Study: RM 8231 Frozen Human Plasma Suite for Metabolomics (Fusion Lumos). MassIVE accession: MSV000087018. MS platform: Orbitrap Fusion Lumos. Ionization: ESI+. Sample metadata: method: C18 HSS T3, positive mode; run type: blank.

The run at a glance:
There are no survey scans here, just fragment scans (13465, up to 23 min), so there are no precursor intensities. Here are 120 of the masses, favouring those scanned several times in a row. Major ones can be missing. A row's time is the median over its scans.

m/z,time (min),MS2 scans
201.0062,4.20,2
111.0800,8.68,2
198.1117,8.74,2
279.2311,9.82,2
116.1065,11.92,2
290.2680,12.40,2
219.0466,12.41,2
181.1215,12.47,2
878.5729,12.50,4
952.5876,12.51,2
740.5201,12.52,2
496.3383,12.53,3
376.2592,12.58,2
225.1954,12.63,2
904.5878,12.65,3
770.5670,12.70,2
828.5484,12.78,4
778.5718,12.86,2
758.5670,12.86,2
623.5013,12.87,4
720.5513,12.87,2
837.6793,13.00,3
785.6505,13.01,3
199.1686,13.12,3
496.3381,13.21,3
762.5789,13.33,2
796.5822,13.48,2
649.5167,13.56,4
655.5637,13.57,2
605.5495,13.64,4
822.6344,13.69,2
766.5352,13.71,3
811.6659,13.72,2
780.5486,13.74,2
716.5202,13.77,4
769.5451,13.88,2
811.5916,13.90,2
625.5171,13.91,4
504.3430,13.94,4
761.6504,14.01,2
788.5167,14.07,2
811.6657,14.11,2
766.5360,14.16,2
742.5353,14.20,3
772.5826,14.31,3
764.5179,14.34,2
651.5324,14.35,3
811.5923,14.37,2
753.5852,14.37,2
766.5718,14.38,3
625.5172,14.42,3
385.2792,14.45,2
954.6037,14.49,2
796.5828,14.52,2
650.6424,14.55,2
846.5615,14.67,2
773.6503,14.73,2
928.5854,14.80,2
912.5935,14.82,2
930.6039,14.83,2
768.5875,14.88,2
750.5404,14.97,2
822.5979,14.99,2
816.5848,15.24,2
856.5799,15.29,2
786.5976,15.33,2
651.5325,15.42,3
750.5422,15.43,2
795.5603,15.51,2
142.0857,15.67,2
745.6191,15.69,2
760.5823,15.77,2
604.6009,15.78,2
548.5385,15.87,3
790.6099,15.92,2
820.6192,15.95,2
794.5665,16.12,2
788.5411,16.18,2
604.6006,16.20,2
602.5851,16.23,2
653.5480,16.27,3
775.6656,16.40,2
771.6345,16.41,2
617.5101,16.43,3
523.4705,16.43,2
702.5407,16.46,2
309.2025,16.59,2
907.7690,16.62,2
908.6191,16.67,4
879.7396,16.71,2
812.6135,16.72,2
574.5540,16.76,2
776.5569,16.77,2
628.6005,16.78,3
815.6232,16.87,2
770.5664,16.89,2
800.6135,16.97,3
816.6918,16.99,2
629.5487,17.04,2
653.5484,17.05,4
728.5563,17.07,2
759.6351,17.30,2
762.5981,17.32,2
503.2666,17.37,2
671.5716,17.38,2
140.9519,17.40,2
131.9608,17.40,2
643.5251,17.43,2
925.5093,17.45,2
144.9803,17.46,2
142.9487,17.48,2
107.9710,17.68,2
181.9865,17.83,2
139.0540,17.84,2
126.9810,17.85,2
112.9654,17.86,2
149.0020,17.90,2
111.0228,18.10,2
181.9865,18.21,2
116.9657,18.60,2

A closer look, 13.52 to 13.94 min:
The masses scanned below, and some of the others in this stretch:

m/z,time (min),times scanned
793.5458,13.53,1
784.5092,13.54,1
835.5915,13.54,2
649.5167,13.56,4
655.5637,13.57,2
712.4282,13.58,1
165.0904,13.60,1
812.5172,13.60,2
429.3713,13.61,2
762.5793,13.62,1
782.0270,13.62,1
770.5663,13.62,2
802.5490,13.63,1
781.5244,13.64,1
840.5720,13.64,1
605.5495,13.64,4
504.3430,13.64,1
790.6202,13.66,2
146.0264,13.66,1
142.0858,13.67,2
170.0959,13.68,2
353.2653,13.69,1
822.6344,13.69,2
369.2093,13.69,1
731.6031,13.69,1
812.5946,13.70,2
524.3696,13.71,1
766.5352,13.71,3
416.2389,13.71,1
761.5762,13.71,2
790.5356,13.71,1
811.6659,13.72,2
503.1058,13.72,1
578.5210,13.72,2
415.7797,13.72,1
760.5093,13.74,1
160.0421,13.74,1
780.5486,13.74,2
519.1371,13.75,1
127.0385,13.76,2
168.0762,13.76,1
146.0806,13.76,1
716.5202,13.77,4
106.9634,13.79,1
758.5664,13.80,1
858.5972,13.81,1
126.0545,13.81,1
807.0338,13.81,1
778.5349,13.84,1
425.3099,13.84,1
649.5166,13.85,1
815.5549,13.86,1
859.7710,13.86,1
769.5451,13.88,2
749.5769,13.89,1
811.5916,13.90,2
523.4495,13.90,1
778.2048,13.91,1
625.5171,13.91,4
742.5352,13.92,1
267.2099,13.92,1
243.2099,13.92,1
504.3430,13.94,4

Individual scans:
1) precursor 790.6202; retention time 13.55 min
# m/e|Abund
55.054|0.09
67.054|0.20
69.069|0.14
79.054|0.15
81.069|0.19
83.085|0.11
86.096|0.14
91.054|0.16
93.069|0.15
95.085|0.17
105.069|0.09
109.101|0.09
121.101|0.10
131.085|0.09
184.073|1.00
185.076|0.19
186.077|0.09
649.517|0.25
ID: By mass alone: 131.085 C10H11+, 121.101 C9H13+, 109.101 C8H13+, 105.069 C8H9+, 95.085 C7H11+, 93.069 C7H9+, 91.054 C7H7+, 86.096 C5H12N+, 83.085 C6H11+, 81.069 C6H9+, 79.054 C6H7+, 69.069 C5H9+, 67.054 C5H7+, 55.054 C4H7+. No formula scored well. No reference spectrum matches.

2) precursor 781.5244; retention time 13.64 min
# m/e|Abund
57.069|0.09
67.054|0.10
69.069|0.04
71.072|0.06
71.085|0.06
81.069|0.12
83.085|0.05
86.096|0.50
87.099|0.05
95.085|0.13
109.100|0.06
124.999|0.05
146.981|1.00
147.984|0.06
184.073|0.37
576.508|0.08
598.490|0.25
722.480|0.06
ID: By mass alone: 109.100 C8H13+, 95.085 C7H11+, 86.096 C5H12N+, 81.069 C6H9+, 71.085 C5H11+, 67.054 C5H7+, 57.069 C4H9+. No formula scored well. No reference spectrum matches.

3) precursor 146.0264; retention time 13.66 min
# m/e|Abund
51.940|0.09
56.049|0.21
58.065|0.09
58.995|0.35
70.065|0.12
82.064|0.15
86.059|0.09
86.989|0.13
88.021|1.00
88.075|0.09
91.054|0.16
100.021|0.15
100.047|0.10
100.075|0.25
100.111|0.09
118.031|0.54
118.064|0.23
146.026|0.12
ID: Ion C5H8NO2S+, likely [M+H]+ of C5H7NO2S; structure open.
Fragment ions: 146.026 C5H8NO2S+ (precursor); 118.031 C4H8NOS+ (CO lost); 100.021 C4H6NS+ (CH2O2 lost); 88.021 C3H6NS+ (C2H2O2 lost); 86.989 C3H3OS+ (C2H5NO lost); 86.059 C4H8NO+ (COS lost); 82.064 C5H8N+ (O2S lost); 70.065 C4H8N+ (CO2S lost); 58.995 C2H3S+ (C3H5NO2 lost); 58.065 C3H8N+ (C2O2S lost); 56.049 C3H6N+ (C2H2O2S lost)
Candidates for C5H7NO2S [M+H]+, with the chance of each: 0.06 2-oxo-2-(1,3-thiazolidin-4-yl)acetaldehyde, O=CC(=O)C1CSCN1; 0.06 2-oxo-2-(1,3-thiazolidin-5-yl)acetaldehyde, O=CC(=O)C1CNCS1; 0.88 not listed

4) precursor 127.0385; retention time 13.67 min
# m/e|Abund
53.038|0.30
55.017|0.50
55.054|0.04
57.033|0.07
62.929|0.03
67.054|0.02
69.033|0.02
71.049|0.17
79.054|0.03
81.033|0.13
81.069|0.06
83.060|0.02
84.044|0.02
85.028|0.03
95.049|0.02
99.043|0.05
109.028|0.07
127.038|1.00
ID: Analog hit: 4-Hydroxy-2,5-Dimethylfuran-3(2h)-One | CC1=C(O)C(=O)C(C)O1 | [M+H]+ | delta -2.0157 | -H2. That gives C6H6O3 ([M+H]+). The link is tentative.
Fragment ions: 127.038 C6H7O3+ (precursor); 109.028 C6H5O2+ (H2O lost); 99.043 C5H7O2+ (CO lost); 85.028 C4H5O2+ (C2H2O lost); 81.033 C5H5O+ (CH2O2 lost); 71.049 C4H7O+ (C2O2 lost); 69.033 C4H5O+ (C2H2O2 lost); 57.033 C3H5O+ (C3H2O2 lost); 55.054 C4H7+ (C2O3 lost); 55.017 C3H3O+ (C3H4O2 lost); 53.038 C4H5+ (C2H2O3 lost)

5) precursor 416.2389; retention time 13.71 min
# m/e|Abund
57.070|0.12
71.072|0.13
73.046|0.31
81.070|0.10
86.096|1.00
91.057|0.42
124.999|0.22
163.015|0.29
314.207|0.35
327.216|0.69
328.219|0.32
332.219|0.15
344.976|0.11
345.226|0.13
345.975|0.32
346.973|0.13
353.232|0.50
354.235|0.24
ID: By mass alone: 86.096 C5H12N+, 81.070 C6H9+, 57.070 C4H9+. No formula scored well. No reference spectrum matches.

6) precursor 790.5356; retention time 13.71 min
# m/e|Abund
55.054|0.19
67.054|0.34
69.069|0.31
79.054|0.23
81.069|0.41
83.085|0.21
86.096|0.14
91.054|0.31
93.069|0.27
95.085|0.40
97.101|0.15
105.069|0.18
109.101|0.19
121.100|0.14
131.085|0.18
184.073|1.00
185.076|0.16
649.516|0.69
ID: Composition C45H77NO8P+; not identified further. Class: Glycerophospholipids.
Fragment ions: 649.516 C43H69O4+ (C2H8NO4P lost); 184.073 C5H15NO4P+; 131.085 C10H11+; 121.100 C9H13+; 109.101 C8H13+; 105.069 C8H9+; 97.101 C7H13+; 95.085 C7H11+; 93.069 C7H9+; 91.054 C7H7+; 86.096 C5H12N+; 83.085 C6H11+; 81.069 C6H9+; 79.054 C6H7+; 69.069 C5H9+; 67.054 C5H7+; 55.054 C4H7+

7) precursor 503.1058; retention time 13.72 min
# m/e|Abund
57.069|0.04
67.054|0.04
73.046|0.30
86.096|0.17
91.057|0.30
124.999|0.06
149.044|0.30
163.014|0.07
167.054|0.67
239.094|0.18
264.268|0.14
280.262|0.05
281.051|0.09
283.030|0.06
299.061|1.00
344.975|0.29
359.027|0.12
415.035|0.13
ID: Likely siloxane background ion.

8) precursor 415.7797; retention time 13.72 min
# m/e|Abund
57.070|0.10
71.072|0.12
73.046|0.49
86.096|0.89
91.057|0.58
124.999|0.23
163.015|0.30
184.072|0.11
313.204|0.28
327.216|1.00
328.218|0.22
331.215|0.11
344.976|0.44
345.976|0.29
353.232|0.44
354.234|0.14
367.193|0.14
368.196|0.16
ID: By mass alone: 86.096 C5H12N+, 57.070 C4H9+. No formula scored well. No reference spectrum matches.

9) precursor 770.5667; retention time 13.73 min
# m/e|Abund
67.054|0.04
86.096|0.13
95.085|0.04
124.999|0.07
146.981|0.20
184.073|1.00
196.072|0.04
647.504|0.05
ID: Ion formula probably C43H81NO8P+.
Fragment ions: 184.073 C5H15NO4P+; 124.999 C2H6O4P+; 95.085 C7H11+; 86.096 C5H12N+

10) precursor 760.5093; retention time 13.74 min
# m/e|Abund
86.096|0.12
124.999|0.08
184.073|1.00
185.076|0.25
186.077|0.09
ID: Lipid PS 34:2 (C40H74NO10P, [M+H]+); chains and positions are not fixed.
Fragment ions: 184.073 C5H15NO4P+; 124.999 C2H6O4P+; 86.096 C5H12N+

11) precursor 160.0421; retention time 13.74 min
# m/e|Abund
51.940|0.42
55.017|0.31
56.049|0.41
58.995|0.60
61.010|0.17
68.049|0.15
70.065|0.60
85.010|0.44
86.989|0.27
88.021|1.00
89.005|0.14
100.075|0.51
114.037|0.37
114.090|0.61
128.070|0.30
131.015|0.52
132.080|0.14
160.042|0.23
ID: Composition C6H10NO2S+; not identified further.
Fragment ions: 160.042 C6H10NO2S+ (precursor); 131.015 C5H7O2S+ (CH3N lost); 128.070 C6H10NO2+ (S lost); 114.037 C5H8NS+ (CH2O2 lost); 100.075 C5H10NO+ (COS lost); 89.005 C3H5OS+ (C3H5NO lost); 88.021 C3H6NS+ (C3H4O2 lost); 86.989 C3H3OS+ (C3H7NO lost); 85.010 C4H5S+ (C2H5NO2 lost); 70.065 C4H8N+ (C2H2O2S lost); 68.049 C4H6N+ (C2H4O2S lost); 61.010 C2H5S+ (C4H5NO2 lost); 58.995 C2H3S+ (C4H7NO2 lost); 56.049 C3H6N+ (C3H4O2S lost); 55.017 C3H3O+ (C3H7NOS lost)

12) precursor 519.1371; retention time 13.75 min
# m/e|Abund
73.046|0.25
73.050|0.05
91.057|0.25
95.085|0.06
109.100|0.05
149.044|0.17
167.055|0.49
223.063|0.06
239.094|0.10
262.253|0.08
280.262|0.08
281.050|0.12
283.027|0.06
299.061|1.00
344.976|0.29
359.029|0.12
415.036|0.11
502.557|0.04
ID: By mass alone: 149.044 C6H5N4O+, 95.085 C7H11+. No formula scored well. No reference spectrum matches.

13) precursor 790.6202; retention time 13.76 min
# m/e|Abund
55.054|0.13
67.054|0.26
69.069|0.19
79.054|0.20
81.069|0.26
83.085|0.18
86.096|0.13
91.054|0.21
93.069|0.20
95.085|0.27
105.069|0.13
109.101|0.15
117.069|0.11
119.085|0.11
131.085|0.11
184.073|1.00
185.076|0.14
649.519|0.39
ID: A weak lead: PC 36:1, C44H86NO8P, [M+H]+. What was isolated is the M+2 isotope of that ion.

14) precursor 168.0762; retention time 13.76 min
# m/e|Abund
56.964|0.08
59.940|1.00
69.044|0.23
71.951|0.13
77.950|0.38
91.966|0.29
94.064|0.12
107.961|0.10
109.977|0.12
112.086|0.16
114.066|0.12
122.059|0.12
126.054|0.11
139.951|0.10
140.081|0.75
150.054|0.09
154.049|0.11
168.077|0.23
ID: Ion formula probably C7H10N3O2+. This spectrum alone may not be enough to confirm it. Some main peaks are unassigned, so the spectrum may be mixed.

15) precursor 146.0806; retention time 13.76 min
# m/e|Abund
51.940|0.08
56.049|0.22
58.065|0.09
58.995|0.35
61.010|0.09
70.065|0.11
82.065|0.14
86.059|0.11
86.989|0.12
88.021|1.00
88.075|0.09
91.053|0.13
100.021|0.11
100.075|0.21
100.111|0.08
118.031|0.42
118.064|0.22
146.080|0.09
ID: Ion formula probably C6H12NO3+. Some main peaks are unassigned, so the spectrum may be mixed.

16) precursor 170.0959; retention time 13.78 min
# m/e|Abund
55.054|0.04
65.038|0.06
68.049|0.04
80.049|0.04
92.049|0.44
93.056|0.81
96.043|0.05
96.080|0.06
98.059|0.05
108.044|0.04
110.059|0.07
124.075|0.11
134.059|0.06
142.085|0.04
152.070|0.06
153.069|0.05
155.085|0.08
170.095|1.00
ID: Composition C12H12N+; not identified further. Class: Benzene and substituted derivatives. This scan alone may not settle the call.
Fragment ions: 170.095 C12H12N+ (precursor); 153.069 C12H9+ (NH3 lost); 93.056 C6H7N+•; 92.049 C6H6N+ (C6H6 lost); 80.049 C5H6N+ (C7H6 lost); 68.049 C4H6N+ (C8H6 lost); 65.038 C5H5+ (C7H7N lost); 55.054 C4H7+ (C8H5N lost)

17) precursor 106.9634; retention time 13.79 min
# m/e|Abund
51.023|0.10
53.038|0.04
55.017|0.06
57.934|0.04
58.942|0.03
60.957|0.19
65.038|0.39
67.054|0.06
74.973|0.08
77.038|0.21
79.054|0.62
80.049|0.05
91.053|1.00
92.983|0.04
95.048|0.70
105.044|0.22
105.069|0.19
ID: Neutral losses: CH2O2 to 60.957. No formula scored well. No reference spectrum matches.

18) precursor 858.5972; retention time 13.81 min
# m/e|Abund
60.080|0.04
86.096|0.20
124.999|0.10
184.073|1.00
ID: phosphatidylcholine; PC 42:8; C50H84NO8P; [M+H]+.
Fragment ions: 184.073 C5H15NO4P+; 124.999 C2H6O4P+; 86.096 C5H12N+

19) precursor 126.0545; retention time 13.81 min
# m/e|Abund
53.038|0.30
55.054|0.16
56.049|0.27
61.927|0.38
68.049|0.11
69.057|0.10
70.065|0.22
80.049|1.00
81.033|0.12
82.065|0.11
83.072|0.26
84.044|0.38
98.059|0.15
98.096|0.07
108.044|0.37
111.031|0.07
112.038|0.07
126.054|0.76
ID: Ion C6H8NO2+, likely [M+H]+ of C6H7NO2; structure open.
Fragment ions: 126.054 C6H8NO2+ (precursor); 112.038 C5H6NO2+ (CH2 lost); 108.044 C6H6NO+ (H2O lost); 98.059 C5H8NO+ (CO lost); 84.044 C4H6NO+ (C2H2O lost); 82.065 C5H8N+ (CO2 lost); 81.033 C5H5O+ (CH3NO lost); 80.049 C5H6N+ (CH2O2 lost); 70.065 C4H8N+ (C2O2 lost); 68.049 C4H6N+ (C2H2O2 lost); 56.049 C3H6N+ (C3H2O2 lost); 55.054 C4H7+ (C2HNO2 lost); 53.038 C4H5+ (C2H3NO2 lost)
Candidates for C6H7NO2 [M+H]+, with the chance of each: 0.08 4-Aminocatechol, Nc1ccc(O)c(O)c1; 0.04 4-iminocyclohexa-1,5-diene-1,3-diol, N=C1C=CC(O)=CC1O; 0.03 3-aminobenzene-1,2-diol, Nc1cccc(O)c1O; 0.85 not listed

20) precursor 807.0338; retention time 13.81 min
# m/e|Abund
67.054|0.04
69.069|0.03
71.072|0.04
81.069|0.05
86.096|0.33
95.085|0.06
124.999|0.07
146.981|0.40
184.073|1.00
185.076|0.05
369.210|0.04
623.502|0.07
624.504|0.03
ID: By mass alone: 95.085 C7H11+, 86.096 C5H12N+. No formula scored well. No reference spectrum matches.

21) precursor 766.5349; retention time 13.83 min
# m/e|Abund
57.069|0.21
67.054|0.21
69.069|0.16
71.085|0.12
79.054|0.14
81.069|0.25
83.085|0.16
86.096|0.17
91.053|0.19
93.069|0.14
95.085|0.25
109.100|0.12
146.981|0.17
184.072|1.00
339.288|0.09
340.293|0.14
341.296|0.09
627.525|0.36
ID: Ion C43H77NO8P+, likely [M+H]+ of C43H76NO8P; structure open. Class: Glycerophospholipids.
Fragment ions: 184.072 C5H15NO4P+; 109.100 C8H13+; 95.085 C7H11+; 93.069 C7H9+; 91.053 C7H7+; 86.096 C5H12N+; 83.085 C6H11+; 81.069 C6H9+; 79.054 C6H7+; 71.085 C5H11+; 69.069 C5H9+; 67.054 C5H7+; 57.069 C4H9+

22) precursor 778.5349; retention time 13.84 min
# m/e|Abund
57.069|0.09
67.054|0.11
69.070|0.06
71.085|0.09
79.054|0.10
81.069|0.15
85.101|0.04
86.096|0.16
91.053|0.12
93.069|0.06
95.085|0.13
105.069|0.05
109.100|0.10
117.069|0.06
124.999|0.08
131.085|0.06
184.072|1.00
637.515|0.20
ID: Composition C44H77NO8P+; not identified further. Class: Glycerophospholipids.
Fragment ions: 637.515 C42H69O4+ (C2H8NO4P lost); 184.072 C5H15NO4P+; 131.085 C10H11+; 124.999 C2H6O4P+; 117.069 C9H9+; 109.100 C8H13+; 105.069 C8H9+; 95.085 C7H11+; 93.069 C7H9+; 91.053 C7H7+; 86.096 C5H12N+; 85.101 C6H13+; 81.069 C6H9+; 79.054 C6H7+; 71.085 C5H11+; 69.070 C5H9+; 67.054 C5H7+; 57.069 C4H9+

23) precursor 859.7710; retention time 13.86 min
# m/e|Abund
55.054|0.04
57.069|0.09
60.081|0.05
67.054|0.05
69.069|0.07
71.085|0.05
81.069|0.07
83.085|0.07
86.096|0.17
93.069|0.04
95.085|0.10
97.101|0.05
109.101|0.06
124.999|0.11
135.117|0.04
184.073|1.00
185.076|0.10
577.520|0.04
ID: By mass alone: 109.101 C8H13+, 95.085 C7H11+, 86.096 C5H12N+, 83.085 C6H11+, 81.069 C6H9+, 69.069 C5H9+, 67.054 C5H7+, 57.069 C4H9+. No formula scored well. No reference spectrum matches.

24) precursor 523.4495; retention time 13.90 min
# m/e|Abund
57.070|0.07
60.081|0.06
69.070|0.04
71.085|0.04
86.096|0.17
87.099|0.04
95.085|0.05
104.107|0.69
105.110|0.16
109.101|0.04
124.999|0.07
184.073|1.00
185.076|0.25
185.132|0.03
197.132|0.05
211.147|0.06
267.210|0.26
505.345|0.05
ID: By mass alone: 104.107 C5H14NO+, 95.085 C7H11+, 86.096 C5H12N+, 60.081 C3H10N+, 57.070 C4H9+. No formula scored well. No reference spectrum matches.

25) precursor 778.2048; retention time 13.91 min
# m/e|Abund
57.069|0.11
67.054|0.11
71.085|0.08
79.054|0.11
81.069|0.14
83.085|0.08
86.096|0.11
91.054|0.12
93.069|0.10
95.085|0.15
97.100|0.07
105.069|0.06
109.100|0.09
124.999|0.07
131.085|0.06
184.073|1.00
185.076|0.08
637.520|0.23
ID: By mass alone: 131.085 C10H11+, 109.100 C8H13+, 105.069 C8H9+, 97.100 C7H13+, 95.085 C7H11+, 93.069 C7H9+, 91.054 C7H7+, 86.096 C5H12N+, 83.085 C6H11+, 81.069 C6H9+, 79.054 C6H7+, 71.085 C5H11+, 67.054 C5H7+, 57.069 C4H9+. No formula scored well. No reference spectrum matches.

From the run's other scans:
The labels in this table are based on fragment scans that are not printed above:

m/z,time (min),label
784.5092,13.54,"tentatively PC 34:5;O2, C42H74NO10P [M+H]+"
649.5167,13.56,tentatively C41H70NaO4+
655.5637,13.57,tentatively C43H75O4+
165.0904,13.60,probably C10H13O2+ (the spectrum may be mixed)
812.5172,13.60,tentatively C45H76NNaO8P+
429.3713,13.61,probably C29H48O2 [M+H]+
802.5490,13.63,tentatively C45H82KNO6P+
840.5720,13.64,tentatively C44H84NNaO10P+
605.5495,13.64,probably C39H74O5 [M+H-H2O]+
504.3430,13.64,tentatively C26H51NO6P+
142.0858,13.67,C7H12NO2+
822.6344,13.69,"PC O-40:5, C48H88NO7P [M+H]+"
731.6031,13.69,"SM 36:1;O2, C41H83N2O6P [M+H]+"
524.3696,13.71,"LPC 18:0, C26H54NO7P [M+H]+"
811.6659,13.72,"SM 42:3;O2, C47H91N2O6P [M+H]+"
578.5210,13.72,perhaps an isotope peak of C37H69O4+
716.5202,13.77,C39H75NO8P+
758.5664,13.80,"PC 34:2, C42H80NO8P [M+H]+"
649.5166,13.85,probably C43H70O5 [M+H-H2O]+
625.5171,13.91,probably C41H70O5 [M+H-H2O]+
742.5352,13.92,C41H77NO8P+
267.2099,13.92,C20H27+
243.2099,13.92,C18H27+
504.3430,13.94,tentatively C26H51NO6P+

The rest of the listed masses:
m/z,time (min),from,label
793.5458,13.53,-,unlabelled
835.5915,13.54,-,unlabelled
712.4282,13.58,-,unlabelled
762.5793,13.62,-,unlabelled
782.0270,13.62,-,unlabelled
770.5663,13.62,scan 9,tentatively C43H81NO8P+
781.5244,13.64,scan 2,unlabelled
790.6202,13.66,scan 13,perhaps an isotope peak of C44H87NO8P+
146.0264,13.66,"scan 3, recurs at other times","probably C5H7NO2S [M+H]+ (perhaps background, or a peak's tail)"
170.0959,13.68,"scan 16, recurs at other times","probably C12H12N+ (perhaps background, or a peak's tail)"
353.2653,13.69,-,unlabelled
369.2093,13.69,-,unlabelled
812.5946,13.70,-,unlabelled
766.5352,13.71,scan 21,probably C43H76NO8P [M+H]+
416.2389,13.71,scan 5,unlabelled
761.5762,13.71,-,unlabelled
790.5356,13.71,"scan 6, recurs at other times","C45H77NO8P+ (perhaps background, or a peak's tail)"
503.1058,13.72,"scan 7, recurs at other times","probably a siloxane background ion (perhaps background, or a peak's tail)"
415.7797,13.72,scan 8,unlabelled
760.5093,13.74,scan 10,"PS 34:2, C40H74NO10P [M+H]+"
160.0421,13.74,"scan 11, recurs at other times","C6H10NO2S+ (perhaps background, or a peak's tail)"
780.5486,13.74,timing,probably [M+Na]+ of the molecule that gives 758.5664 (PC 34:2)
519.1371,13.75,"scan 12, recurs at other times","unlabelled (perhaps background, or a peak's tail)"
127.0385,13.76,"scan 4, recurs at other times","probably C6H6O3 [M+H]+ (perhaps background, or a peak's tail)"
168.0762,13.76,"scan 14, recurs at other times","tentatively C7H10N3O2+ (the spectrum may be mixed) (perhaps background, or a peak's tail)"
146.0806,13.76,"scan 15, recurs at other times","tentatively C6H12NO3+ (the spectrum may be mixed) (perhaps background, or a peak's tail)"
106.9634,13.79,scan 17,unlabelled
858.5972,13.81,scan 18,"PC 42:8, C50H84NO8P [M+H]+"
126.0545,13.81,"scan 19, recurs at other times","probably C6H7NO2 [M+H]+ (perhaps background, or a peak's tail)"
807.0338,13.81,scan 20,unlabelled
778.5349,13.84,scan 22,C44H77NO8P+
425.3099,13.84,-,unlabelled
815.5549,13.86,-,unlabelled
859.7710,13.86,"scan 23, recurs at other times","unlabelled (perhaps background, or a peak's tail)"
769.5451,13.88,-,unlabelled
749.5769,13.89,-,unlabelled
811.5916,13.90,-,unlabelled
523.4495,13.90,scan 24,unlabelled
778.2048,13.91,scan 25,unlabelled

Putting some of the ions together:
- At 13.80 min, 2 masses probably come from one molecule, PC 34:2 (C42H80NO8P): 758.5664 [M+H]+ and 780.5486 [M+Na]+.